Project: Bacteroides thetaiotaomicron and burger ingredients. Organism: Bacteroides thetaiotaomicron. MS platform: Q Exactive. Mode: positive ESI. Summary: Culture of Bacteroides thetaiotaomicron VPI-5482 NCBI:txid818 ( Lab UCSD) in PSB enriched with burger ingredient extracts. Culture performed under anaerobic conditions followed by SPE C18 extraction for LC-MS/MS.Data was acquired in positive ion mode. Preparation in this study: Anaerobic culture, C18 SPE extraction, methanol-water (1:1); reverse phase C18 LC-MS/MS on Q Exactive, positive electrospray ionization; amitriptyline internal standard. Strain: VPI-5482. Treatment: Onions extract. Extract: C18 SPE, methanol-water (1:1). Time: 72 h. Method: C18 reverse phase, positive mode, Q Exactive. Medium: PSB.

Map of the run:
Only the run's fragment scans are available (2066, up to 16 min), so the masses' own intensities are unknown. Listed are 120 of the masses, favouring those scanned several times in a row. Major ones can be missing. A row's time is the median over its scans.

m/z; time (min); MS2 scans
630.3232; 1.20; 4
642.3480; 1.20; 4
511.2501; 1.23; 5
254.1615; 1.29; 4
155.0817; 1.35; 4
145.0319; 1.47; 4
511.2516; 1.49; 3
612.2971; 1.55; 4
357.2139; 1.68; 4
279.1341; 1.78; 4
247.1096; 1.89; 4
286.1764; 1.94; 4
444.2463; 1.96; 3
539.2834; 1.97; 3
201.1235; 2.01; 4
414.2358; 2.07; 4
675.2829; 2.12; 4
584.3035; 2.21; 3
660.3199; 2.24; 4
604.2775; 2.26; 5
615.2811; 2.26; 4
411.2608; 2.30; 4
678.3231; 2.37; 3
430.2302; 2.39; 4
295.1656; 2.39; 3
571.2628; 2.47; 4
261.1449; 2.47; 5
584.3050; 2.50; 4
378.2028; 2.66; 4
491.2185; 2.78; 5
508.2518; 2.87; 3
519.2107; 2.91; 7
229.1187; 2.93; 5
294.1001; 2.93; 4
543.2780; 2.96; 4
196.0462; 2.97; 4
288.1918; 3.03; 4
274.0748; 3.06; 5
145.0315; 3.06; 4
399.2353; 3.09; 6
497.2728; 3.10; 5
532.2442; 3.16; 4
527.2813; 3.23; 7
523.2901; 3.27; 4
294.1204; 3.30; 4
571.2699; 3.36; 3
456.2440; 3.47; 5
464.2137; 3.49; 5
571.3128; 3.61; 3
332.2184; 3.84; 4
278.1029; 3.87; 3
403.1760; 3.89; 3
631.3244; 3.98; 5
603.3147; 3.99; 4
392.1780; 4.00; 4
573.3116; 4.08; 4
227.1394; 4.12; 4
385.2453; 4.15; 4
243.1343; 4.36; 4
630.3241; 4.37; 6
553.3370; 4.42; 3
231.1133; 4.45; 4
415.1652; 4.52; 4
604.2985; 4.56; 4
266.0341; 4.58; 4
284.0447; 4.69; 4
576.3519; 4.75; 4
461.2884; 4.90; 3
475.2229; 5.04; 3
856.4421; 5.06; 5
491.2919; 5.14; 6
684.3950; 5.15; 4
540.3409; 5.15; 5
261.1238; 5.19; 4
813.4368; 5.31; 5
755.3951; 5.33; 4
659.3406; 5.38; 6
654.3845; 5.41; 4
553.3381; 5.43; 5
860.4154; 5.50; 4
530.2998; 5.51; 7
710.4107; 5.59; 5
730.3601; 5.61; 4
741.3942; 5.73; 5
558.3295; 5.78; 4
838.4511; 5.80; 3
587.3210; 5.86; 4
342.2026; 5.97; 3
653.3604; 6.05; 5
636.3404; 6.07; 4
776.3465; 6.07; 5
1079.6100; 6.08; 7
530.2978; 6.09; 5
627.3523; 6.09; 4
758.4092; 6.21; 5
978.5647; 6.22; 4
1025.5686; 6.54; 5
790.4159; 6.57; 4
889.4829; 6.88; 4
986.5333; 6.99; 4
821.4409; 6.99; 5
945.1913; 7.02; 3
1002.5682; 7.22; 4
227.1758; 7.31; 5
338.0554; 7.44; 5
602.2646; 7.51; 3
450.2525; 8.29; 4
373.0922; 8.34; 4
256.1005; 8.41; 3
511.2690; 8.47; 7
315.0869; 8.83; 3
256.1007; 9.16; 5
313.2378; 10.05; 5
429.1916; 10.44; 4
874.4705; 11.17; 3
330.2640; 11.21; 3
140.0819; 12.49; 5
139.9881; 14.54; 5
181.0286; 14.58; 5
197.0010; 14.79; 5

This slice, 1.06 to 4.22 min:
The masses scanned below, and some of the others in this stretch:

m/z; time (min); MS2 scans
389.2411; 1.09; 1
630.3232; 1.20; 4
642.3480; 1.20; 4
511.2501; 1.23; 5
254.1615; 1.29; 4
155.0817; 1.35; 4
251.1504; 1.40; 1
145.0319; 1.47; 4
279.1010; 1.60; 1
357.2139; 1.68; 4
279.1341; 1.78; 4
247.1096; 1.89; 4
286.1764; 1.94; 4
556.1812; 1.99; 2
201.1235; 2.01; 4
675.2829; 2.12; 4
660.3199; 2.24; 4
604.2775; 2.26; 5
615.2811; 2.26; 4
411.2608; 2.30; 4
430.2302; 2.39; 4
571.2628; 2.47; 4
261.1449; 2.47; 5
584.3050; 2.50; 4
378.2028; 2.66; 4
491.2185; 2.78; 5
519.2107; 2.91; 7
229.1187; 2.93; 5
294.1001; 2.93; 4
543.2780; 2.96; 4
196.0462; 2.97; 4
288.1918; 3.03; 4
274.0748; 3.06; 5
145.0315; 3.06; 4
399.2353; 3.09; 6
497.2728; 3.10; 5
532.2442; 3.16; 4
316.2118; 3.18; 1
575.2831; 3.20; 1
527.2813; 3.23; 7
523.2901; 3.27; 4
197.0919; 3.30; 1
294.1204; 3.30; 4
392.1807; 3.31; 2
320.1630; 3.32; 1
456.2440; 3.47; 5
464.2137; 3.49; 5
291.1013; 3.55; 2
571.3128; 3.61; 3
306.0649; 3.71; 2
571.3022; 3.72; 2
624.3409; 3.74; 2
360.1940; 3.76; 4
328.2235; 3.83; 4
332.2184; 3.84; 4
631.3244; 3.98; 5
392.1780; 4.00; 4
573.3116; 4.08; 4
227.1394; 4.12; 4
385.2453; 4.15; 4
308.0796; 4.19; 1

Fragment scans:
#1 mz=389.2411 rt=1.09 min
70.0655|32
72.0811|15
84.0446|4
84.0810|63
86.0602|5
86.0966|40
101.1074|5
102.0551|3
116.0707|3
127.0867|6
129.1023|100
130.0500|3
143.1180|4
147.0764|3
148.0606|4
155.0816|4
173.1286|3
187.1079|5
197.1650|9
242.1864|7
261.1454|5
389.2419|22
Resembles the [M+H]+ spectrum of Lysyl-Isoleucine (CCC(C)C(NC(=O)C(N)CCCCN)C(=O)O, m/z 260.1969); the precursor differs by +C5H7NO3. That gives C17H32N4O6 ([M+H]+). Treat the relationship as a lead only.
Peak formulas, by exact mass: 389.2419 = precursor | 261.1454 = C11H21N2O5+ | 242.1864 = C12H24N3O2+ | 197.1650 = C11H21N2O+ | 148.0606 = C5H10NO4+ | 147.0764 = C5H11N2O3+ | 143.1180 = C7H15N2O+ | 130.0500 = C5H8NO3+ | 129.1023 = C6H13N2O+ | 116.0707 = C5H10NO2+ | 102.0551 = C4H8NO2+ | 101.1074 = C5H13N2+ | 86.0966 = C5H12N+ | 84.0810 = C5H10N+ | 84.0446 = C4H6NO+ | 72.0811 = C4H10N+ | 70.0655 = C4H8N+

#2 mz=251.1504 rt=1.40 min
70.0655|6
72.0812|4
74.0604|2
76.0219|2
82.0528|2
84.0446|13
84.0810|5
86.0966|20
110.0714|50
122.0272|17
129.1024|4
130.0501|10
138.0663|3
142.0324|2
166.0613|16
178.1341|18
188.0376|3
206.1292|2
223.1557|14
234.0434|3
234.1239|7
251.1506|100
Ion formula C12H19N4O2+; adduct and structure open. Class: Carboxylic acids and derivatives. May be an in-source fragment.
Peak formulas, by exact mass: 251.1506 = precursor | 234.1239 = C12H16N3O2+ loss of NH3 | 223.1557 = C11H19N4O+ loss of CO | 178.1341 = C10H16N3+ loss of C2H3NO2 | 166.0613 = C7H8N3O2+ loss of C5H11N | 138.0663 = C6H8N3O+ | 129.1024 = C6H13N2O+ | 110.0714 = C5H8N3+ | 86.0966 = C5H12N+ | 84.0810 = C5H10N+ | 84.0446 = C4H6NO+ | 72.0812 = C4H10N+ | 70.0655 = C4H8N+

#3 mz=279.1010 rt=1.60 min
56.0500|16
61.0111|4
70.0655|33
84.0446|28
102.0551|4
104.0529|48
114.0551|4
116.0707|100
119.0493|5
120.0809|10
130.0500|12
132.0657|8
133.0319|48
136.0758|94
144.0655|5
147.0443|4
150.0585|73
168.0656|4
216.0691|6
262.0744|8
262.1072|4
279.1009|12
Ion formula C10H19N2O5S+; adduct and structure open. May be an in-source fragment.
Peak formulas, by exact mass: 279.1009 = precursor | 262.0744 = C10H16NO5S+ loss of NH3 | 216.0691 = C9H14NO3S+ loss of CH5NO2 | 168.0656 = C8H10NO3+ | 150.0585 = C5H12NO2S+ | 144.0655 = C6H10NO3+ | 136.0758 = C8H10NO+ | 133.0319 = C5H9O2S+ | 132.0657 = C5H10NO3+ | 130.0500 = C5H8NO3+ | 120.0809 = C8H10N+ | 119.0493 = C8H7O+ | 116.0707 = C5H10NO2+ | 114.0551 = C5H8NO2+ | 104.0529 = C4H10NS+ | 102.0551 = C4H8NO2+ | 84.0446 = C4H6NO+ | 70.0655 = C4H8N+ | 56.0500 = C3H6N+

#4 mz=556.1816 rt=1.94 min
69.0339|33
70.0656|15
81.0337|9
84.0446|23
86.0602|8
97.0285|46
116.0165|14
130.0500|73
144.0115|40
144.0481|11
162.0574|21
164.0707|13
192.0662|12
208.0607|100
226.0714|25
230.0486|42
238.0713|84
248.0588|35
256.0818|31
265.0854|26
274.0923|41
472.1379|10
C20H34N3O13S+; most likely C20H33N3O13S as [M+H]+. No structure assigned. Class: Carboxylic acids and derivatives.
Peak formulas, by exact mass: 472.1379 = C19H26N3O9S+ | 274.0923 = C11H16NO7+ | 256.0818 = C11H14NO6+ | 248.0588 = C9H14NO5S+ | 238.0713 = C11H12NO5+ | 230.0486 = C9H12NO4S+ | 226.0714 = C10H12NO5+ | 208.0607 = C10H10NO4+ | 192.0662 = C10H10NO3+ | 164.0707 = C9H10NO2+ | 144.0481 = C6H10NOS+ | 144.0115 = C5H6NO2S+ | 130.0500 = C5H8NO3+ | 116.0165 = C4H6NOS+ | 97.0285 = C5H5O2+ | 86.0602 = C4H8NO+ | 84.0446 = C4H6NO+ | 81.0337 = C5H5O+ | 70.0656 = C4H8N+ | 69.0339 = C4H5O+

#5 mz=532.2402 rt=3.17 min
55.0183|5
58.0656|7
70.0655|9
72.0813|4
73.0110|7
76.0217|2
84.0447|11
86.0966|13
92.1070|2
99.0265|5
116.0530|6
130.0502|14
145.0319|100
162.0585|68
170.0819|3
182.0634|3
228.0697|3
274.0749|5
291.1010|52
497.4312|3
Best ion formula, uncertain: C23H35N5NaO8+. This ion alone may not settle the call.

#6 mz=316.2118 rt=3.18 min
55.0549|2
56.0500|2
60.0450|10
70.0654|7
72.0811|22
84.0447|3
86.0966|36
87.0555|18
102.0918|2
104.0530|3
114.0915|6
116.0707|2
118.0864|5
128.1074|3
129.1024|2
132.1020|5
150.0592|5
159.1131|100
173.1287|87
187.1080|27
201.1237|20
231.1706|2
Ion formula C16H30NO5+; adduct and structure open. This scan alone may not settle the call. Some main peaks are unassigned, so the spectrum may be mixed.

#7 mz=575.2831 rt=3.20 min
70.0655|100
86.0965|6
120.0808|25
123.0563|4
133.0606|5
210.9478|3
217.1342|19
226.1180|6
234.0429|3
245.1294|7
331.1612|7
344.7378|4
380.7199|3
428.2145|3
Likely NC(=O)CCC(NC(=O)C1CCCN1C(=O)C1CCCN1C(=O)C(N)Cc1ccccc1)C(=O)NC(CO)C(=O)O or a close isomer (C27H38N6O8, [M+H]+). Class: Polypeptides.
Peak formulas, by exact mass: 331.1612 = C13H23N4O6+ | 245.1294 = C14H17N2O2+ | 226.1180 = C10H16N3O3+ | 217.1342 = C13H17N2O+ | 133.0606 = C4H9N2O3+ | 120.0808 = C8H10N+ | 86.0965 = C5H12N+ | 70.0655 = C4H8N+

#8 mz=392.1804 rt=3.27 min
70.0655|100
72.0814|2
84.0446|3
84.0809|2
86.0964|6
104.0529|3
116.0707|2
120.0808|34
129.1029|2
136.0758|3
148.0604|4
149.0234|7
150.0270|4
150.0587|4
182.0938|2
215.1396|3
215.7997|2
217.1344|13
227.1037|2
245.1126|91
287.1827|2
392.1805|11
C19H26N3O6+; most likely C19H25N3O6 as [M+H]+. No structure assigned.
Candidates for C19H25N3O6 [M+H]+, with the chance of each: Pro-Phe-Glu, O=C(O)CCC(NC(=O)C(Cc1ccccc1)NC(=O)C1CCCN1)C(=O)O, p=0.09 | Pro-Glu-Phe, O=C(O)CCC(NC(=O)C1CCCN1)C(=O)NC(Cc1ccccc1)C(=O)O, p=0.09 | COC(=O)C(CC(=O)O)NC(=O)C1CCCN1C(=O)C(N)Cc1ccccc1 (in silico), p=0.03 | something else, p=0.79
Peak formulas, by exact mass: 392.1805 = precursor | 245.1126 = C10H17N2O5+ | 217.1344 = C13H17N2O+ | 149.0234 = C8H5O3+ | 148.0604 = C5H10NO4+ | 120.0808 = C8H10N+ | 86.0964 = C5H12N+ | 70.0655 = C4H8N+

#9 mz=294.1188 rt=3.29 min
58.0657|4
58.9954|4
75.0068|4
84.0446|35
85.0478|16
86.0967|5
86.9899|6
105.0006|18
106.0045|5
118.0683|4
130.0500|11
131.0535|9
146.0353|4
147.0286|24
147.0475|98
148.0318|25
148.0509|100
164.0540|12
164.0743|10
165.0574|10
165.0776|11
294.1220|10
Small ions: 130.0500 C5H8NO3+, 84.0446 C4H6NO+.

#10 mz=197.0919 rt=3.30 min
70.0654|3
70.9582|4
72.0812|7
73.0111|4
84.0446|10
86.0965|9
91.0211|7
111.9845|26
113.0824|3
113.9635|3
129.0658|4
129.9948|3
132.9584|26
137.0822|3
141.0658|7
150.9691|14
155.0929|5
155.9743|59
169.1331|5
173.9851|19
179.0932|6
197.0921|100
Best ion formula, uncertain: C9H13N2O3+. The call may need more than this one scan. Some main peaks are unassigned, so the spectrum may be mixed.

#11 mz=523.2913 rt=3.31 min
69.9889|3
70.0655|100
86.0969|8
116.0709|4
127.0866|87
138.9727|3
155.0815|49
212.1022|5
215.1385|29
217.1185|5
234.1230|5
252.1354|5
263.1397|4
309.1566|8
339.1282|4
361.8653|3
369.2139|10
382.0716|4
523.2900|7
Small ions: 155.0815 C7H11N2O2+, 127.0866 C6H11N2O+, 86.0969 C5H12N+, 70.0655 C4H8N+.

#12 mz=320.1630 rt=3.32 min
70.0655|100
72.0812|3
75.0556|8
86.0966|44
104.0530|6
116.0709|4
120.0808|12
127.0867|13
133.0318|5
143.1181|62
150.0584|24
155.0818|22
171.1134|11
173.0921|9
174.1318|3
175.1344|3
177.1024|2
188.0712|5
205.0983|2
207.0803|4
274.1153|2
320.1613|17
C16H22N3O4+; most likely C16H21N3O4 as [M+H]+. No structure assigned.
Candidates for C16H21N3O4 [M+H]+, with the chance of each: Pro-Gly-Phe, O=C(CNC(=O)C1CCCN1)NC(Cc1ccccc1)C(=O)O, p=0.14 | Phe-Pro-Gly, NC(Cc1ccccc1)C(=O)N1CCCC1C(=O)NCC(=O)O, p=0.08 | Gly-Pro-Phe, NCC(=O)N1CCCC1C(=O)NC(Cc1ccccc1)C(=O)O, p=0.06 | something else, p=0.72
Peak formulas, by exact mass: 320.1613 = precursor | 207.0803 = C15H11O+ | 188.0712 = C11H10NO2+ | 173.0921 = C7H13N2O3+ | 171.1134 = C8H15N2O2+ | 155.0818 = C7H11N2O2+ | 143.1181 = C7H15N2O+ | 127.0867 = C6H11N2O+ | 120.0808 = C8H10N+ | 116.0709 = C5H10NO2+ | 86.0966 = C5H12N+ | 75.0556 = C2H7N2O+ | 70.0655 = C4H8N+

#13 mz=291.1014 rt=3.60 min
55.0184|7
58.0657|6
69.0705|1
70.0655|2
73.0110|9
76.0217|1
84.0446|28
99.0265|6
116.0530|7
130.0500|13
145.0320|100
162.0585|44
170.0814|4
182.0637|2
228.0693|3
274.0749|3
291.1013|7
Tentatively CC=CSCC(NC(=O)CCC(N)C(=O)O)C(=O)O (C11H18N2O5S, [M+H]+). Class: Carboxylic acids and derivatives.
Candidates for C11H18N2O5S [M+H]+, with the chance of each: CC=CSCC(NC(=O)CCC(N)C(=O)O)C(=O)O, p=0.54 | something else, p=0.46
Peak formulas, by exact mass: 291.1013 = precursor | 162.0585 = C6H12NO2S+ | 145.0320 = C6H9O2S+ | 130.0500 = C5H8NO3+ | 116.0530 = C5H10NS+ | 99.0265 = C5H7S+ | 84.0446 = C4H6NO+ | 73.0110 = C3H5S+ | 58.0657 = C3H8N+ | 55.0184 = C3H3O+

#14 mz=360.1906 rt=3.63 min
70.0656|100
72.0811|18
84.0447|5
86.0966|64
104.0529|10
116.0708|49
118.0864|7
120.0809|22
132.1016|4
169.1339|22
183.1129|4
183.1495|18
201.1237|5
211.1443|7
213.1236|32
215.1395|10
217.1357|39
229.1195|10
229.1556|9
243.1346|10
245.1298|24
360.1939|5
Best ion formula, uncertain: C19H26N3O4+. This scan alone may not settle the call.
Candidates for C19H25N3O4 [M+H]+, with the chance of each: Phe-Pro-Pro, NC(Cc1ccccc1)C(=O)N1CCCC1C(=O)N1CCCC1C(=O)O, p=0.44 | something else, p=0.56
Peak formulas, by exact mass: 360.1939 = precursor | 243.1346 = C11H19N2O4+ | 229.1556 = C11H21N2O3+ | 229.1195 = C10H17N2O4+ | 215.1395 = C10H19N2O3+ | 213.1236 = C10H17N2O3+ | 211.1443 = C11H19N2O2+ | 201.1237 = C9H17N2O3+ | 183.1495 = C10H19N2O+ | 183.1129 = C9H15N2O2+ | 169.1339 = C9H17N2O+ | 120.0809 = C8H10N+ | 118.0864 = C5H12NO2+ | 116.0708 = C5H10NO2+ | 86.0966 = C5H12N+ | 84.0447 = C4H6NO+ | 72.0811 = C4H10N+ | 70.0656 = C4H8N+

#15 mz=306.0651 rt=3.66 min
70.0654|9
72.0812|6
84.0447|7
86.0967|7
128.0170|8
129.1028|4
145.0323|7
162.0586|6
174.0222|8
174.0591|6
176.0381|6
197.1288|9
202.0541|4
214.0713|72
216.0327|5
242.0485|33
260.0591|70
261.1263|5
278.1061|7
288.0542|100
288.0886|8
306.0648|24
Best ion formula, uncertain: C11H16NO7S+.
Peak formulas, by exact mass: 306.0648 = precursor | 288.0542 = C11H14NO6S+ loss of H2O | 260.0591 = C10H14NO5S+ loss of CH2O2 | 242.0485 = C10H12NO4S+ loss of CH2O2 + H2O | 216.0327 = C8H10NO4S+ loss of C3H6O3 | 214.0713 = C9H12NO5+ loss of C2H4O2S | 176.0381 = C6H10NO3S+ | 174.0591 = C7H12NO2S+ | 174.0222 = C6H8NO3S+ | 162.0586 = C6H12NO2S+ | 145.0323 = C6H9O2S+ | 128.0170 = C5H6NOS+ | 86.0967 = C5H12N+ | 84.0447 = C4H6NO+ | 72.0812 = C4H10N+ | 70.0654 = C4H8N+

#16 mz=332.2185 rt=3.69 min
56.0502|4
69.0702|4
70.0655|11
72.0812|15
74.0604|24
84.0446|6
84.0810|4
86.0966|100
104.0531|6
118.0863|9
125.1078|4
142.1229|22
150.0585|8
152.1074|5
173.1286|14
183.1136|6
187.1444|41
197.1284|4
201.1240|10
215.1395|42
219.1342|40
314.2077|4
Tentatively Ile-Thr-Val, CCC(C)C(N)C(=O)NC(C(=O)NC(C(=O)O)C(C)C)C(C)O or a related isomer (C15H29N3O5, [M+H]+).
Candidates for C15H29N3O5 [M+H]+, with the chance of each: Ile-Thr-Val, CCC(C)C(N)C(=O)NC(C(=O)NC(C(=O)O)C(C)C)C(C)O, p=0.41 | Leu-Thr-Val, CC(C)CC(N)C(=O)NC(C(=O)NC(C(=O)O)C(C)C)C(C)O, p=0.07 | something else, p=0.52
Peak formulas, by exact mass: 314.2077 = C15H28N3O4+ loss of H2O | 219.1342 = C9H19N2O4+ | 215.1395 = C10H19N2O3+ | 201.1240 = C9H17N2O3+ | 187.1444 = C9H19N2O2+ | 183.1136 = C9H15N2O2+ | 173.1286 = C8H17N2O2+ | 152.1074 = C9H14NO+ | 142.1229 = C8H16NO+ | 118.0863 = C5H12NO2+ | 86.0966 = C5H12N+ | 84.0446 = C4H6NO+ | 74.0604 = C3H8NO+ | 72.0812 = C4H10N+ | 70.0655 = C4H8N+ | 69.0702 = C5H9+ | 56.0502 = C3H6N+

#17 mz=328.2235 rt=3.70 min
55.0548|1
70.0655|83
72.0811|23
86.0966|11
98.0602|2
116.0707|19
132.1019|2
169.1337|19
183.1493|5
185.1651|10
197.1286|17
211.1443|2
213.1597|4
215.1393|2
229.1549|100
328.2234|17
Tentatively Diprotin B, CC(C)CC(NC(=O)C1CCCN1C(=O)C(N)C(C)C)C(=O)O or a related isomer (C16H29N3O4, [M+H]+).
Candidates for C16H29N3O4 [M+H]+, with the chance of each: Diprotin B, CC(C)CC(NC(=O)C1CCCN1C(=O)C(N)C(C)C)C(=O)O, p=0.30 | CCC(C)C(NC(=O)C1CCCN1C(=O)C(N)C(C)C)C(=O)O, p=0.11 | something else, p=0.59
Peak formulas, by exact mass: 328.2234 = precursor | 229.1549 = C11H21N2O3+ loss of C5H9NO | 197.1286 = C10H17N2O2+ | 185.1651 = C10H21N2O+ | 183.1493 = C10H19N2O+ | 169.1337 = C9H17N2O+ | 116.0707 = C5H10NO2+ | 86.0966 = C5H12N+ | 72.0811 = C4H10N+ | 70.0655 = C4H8N+

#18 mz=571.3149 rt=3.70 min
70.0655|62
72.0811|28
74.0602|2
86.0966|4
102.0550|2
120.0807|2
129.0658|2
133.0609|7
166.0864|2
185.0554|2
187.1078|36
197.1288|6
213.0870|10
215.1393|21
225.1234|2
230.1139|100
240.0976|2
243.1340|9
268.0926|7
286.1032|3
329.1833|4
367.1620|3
Small ions: 72.0811 C4H10N+, 70.0655 C4H8N+.

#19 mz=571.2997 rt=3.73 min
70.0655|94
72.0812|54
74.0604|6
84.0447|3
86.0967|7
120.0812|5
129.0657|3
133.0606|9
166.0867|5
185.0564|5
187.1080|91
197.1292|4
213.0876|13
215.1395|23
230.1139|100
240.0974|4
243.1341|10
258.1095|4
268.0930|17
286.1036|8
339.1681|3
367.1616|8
Small ions: 86.0967 C5H12N+, 74.0604 C3H8NO+, 72.0812 C4H10N+, 70.0655 C4H8N+.

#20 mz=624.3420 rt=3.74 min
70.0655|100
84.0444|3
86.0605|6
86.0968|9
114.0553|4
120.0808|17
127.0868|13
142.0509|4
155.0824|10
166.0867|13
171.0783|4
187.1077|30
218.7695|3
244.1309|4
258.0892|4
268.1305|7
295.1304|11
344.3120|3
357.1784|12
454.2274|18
Small ions: 166.0867 C9H12NO2+, 127.0868 C6H11N2O+, 120.0808 C8H10N+, 86.0968 C5H12N+, 86.0605 C4H8NO+, 70.0655 C4H8N+.

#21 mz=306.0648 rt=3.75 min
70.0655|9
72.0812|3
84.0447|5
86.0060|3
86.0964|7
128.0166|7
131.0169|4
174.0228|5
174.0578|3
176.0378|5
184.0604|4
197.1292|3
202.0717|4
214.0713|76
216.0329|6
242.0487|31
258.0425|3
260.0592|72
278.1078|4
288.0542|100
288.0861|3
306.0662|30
Best ion formula, uncertain: C11H16NO7S+. Class: Carboxylic acids and derivatives.
Peak formulas, by exact mass: 306.0662 = precursor | 288.0542 = C11H14NO6S+ loss of H2O | 260.0592 = C10H14NO5S+ loss of CH2O2 | 242.0487 = C10H12NO4S+ loss of CH2O2 + H2O | 216.0329 = C8H10NO4S+ loss of C3H6O3 | 214.0713 = C9H12NO5+ loss of C2H4O2S | 176.0378 = C6H10NO3S+ | 174.0228 = C6H8NO3S+ | 128.0166 = C5H6NOS+ | 86.0964 = C5H12N+ | 84.0447 = C4H6NO+ | 70.0655 = C4H8N+

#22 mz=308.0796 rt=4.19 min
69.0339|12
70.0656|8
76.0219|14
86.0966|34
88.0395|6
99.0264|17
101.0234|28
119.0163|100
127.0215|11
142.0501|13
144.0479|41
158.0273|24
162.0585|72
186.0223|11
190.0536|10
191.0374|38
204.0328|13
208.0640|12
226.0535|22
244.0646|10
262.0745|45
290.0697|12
C11H18NO7S+; most likely C11H17NO7S as [M+H]+. No structure assigned.
Candidates for C11H17NO7S [M+H]+, with the chance of each: CC(CSCC(NC(=O)CCC(=O)O)C(=O)O)C(=O)O (in silico), p=0.23 | something else, p=0.77
Peak formulas, by exact mass: 290.0697 = C11H16NO6S+ loss of H2O | 262.0745 = C10H16NO5S+ loss of CH2O2 | 244.0646 = C10H14NO4S+ loss of CH2O2 + H2O | 226.0535 = C10H12NO3S+ | 208.0640 = C7H14NO4S+ | 204.0328 = C7H10NO4S+ | 191.0374 = C7H11O4S+ | 190.0536 = C7H12NO3S+ | 186.0223 = C7H8NO3S+ | 162.0585 = C6H12NO2S+ | 158.0273 = C6H8NO2S+ | 144.0479 = C6H10NOS+ | 142.0501 = C6H8NO3+ | 127.0215 = C6H7OS+ | 119.0163 = C4H7O2S+ | 101.0234 = C4H5O3+ | 99.0264 = C5H7S+ | 88.0395 = C3H6NO2+ | 86.0966 = C5H12N+ | 76.0219 = C2H6NS+ | 70.0656 = C4H8N+ | 69.0339 = C4H5O+

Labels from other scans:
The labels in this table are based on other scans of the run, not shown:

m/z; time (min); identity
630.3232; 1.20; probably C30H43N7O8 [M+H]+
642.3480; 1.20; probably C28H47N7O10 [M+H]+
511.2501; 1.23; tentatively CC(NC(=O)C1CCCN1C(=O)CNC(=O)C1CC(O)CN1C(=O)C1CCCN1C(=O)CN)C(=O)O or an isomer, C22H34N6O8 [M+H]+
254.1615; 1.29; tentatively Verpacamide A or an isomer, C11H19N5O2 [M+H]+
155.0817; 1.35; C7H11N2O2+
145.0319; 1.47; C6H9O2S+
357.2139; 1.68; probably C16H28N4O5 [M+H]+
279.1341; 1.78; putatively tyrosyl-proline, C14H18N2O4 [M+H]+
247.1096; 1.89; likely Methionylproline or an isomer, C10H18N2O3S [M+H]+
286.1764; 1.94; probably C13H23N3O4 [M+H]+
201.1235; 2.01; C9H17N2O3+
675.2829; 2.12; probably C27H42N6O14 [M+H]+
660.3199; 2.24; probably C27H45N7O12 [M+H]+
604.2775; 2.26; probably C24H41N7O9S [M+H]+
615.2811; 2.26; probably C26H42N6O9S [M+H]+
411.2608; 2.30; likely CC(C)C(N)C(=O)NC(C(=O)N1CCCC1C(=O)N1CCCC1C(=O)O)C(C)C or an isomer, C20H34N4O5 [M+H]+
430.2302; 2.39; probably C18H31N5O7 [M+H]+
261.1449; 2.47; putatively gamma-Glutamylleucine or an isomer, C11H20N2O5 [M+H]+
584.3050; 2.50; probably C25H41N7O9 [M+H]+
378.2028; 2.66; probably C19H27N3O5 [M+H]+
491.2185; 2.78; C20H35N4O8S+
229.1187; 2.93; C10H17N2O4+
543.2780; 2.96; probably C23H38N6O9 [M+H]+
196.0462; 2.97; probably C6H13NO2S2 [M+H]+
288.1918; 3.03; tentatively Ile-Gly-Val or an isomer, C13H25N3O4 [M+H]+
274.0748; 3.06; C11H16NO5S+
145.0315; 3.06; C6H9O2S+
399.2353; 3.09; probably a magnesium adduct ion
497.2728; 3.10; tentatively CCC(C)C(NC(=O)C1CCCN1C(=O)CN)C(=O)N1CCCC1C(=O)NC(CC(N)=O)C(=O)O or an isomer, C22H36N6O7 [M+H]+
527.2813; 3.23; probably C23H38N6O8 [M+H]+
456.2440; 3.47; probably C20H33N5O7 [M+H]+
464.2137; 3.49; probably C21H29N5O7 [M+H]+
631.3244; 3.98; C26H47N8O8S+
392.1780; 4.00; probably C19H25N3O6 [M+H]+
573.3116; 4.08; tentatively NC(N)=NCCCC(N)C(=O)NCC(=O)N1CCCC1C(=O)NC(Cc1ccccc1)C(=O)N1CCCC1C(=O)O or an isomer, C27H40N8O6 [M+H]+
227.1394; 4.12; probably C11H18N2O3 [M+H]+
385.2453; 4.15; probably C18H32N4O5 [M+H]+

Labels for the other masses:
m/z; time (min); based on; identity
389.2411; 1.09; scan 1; probably C17H32N4O6 [M+H]+
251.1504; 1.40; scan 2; C12H19N4O2+
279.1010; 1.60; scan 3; C10H19N2O5S+
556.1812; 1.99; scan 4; probably C20H33N3O13S [M+H]+
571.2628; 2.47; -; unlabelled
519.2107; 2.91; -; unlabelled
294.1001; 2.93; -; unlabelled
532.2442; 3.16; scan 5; tentatively C23H35N5NaO8+
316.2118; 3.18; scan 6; probably C16H30NO5+ (the spectrum may be mixed)
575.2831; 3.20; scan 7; likely NC(=O)CCC(NC(=O)C1CCCN1C(=O)C1CCCN1C(=O)C(N)Cc1ccccc1)C(=O)NC(CO)C(=O)O or an isomer, C27H38N6O8 [M+H]+
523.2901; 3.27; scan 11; unlabelled
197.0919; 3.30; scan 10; tentatively C9H13N2O3+ (the spectrum may be mixed)
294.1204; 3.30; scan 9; unlabelled
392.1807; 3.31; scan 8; probably C19H25N3O6 [M+H]+
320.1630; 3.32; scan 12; probably C16H21N3O4 [M+H]+
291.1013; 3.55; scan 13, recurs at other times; tentatively CC=CSCC(NC(=O)CCC(N)C(=O)O)C(=O)O, C11H18N2O5S [M+H]+ (perhaps background, or a peak's tail)
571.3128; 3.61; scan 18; unlabelled
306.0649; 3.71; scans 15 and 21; tentatively C11H16NO7S+
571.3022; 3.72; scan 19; unlabelled
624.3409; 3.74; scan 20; unlabelled
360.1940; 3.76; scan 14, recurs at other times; tentatively C19H26N3O4+ (perhaps background, or a peak's tail)
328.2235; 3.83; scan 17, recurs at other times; tentatively Diprotin B or an isomer, C16H29N3O4 [M+H]+ (perhaps background, or a peak's tail)
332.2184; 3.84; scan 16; tentatively Ile-Thr-Val or an isomer, C15H29N3O5 [M+H]+
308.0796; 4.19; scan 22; probably C11H17NO7S [M+H]+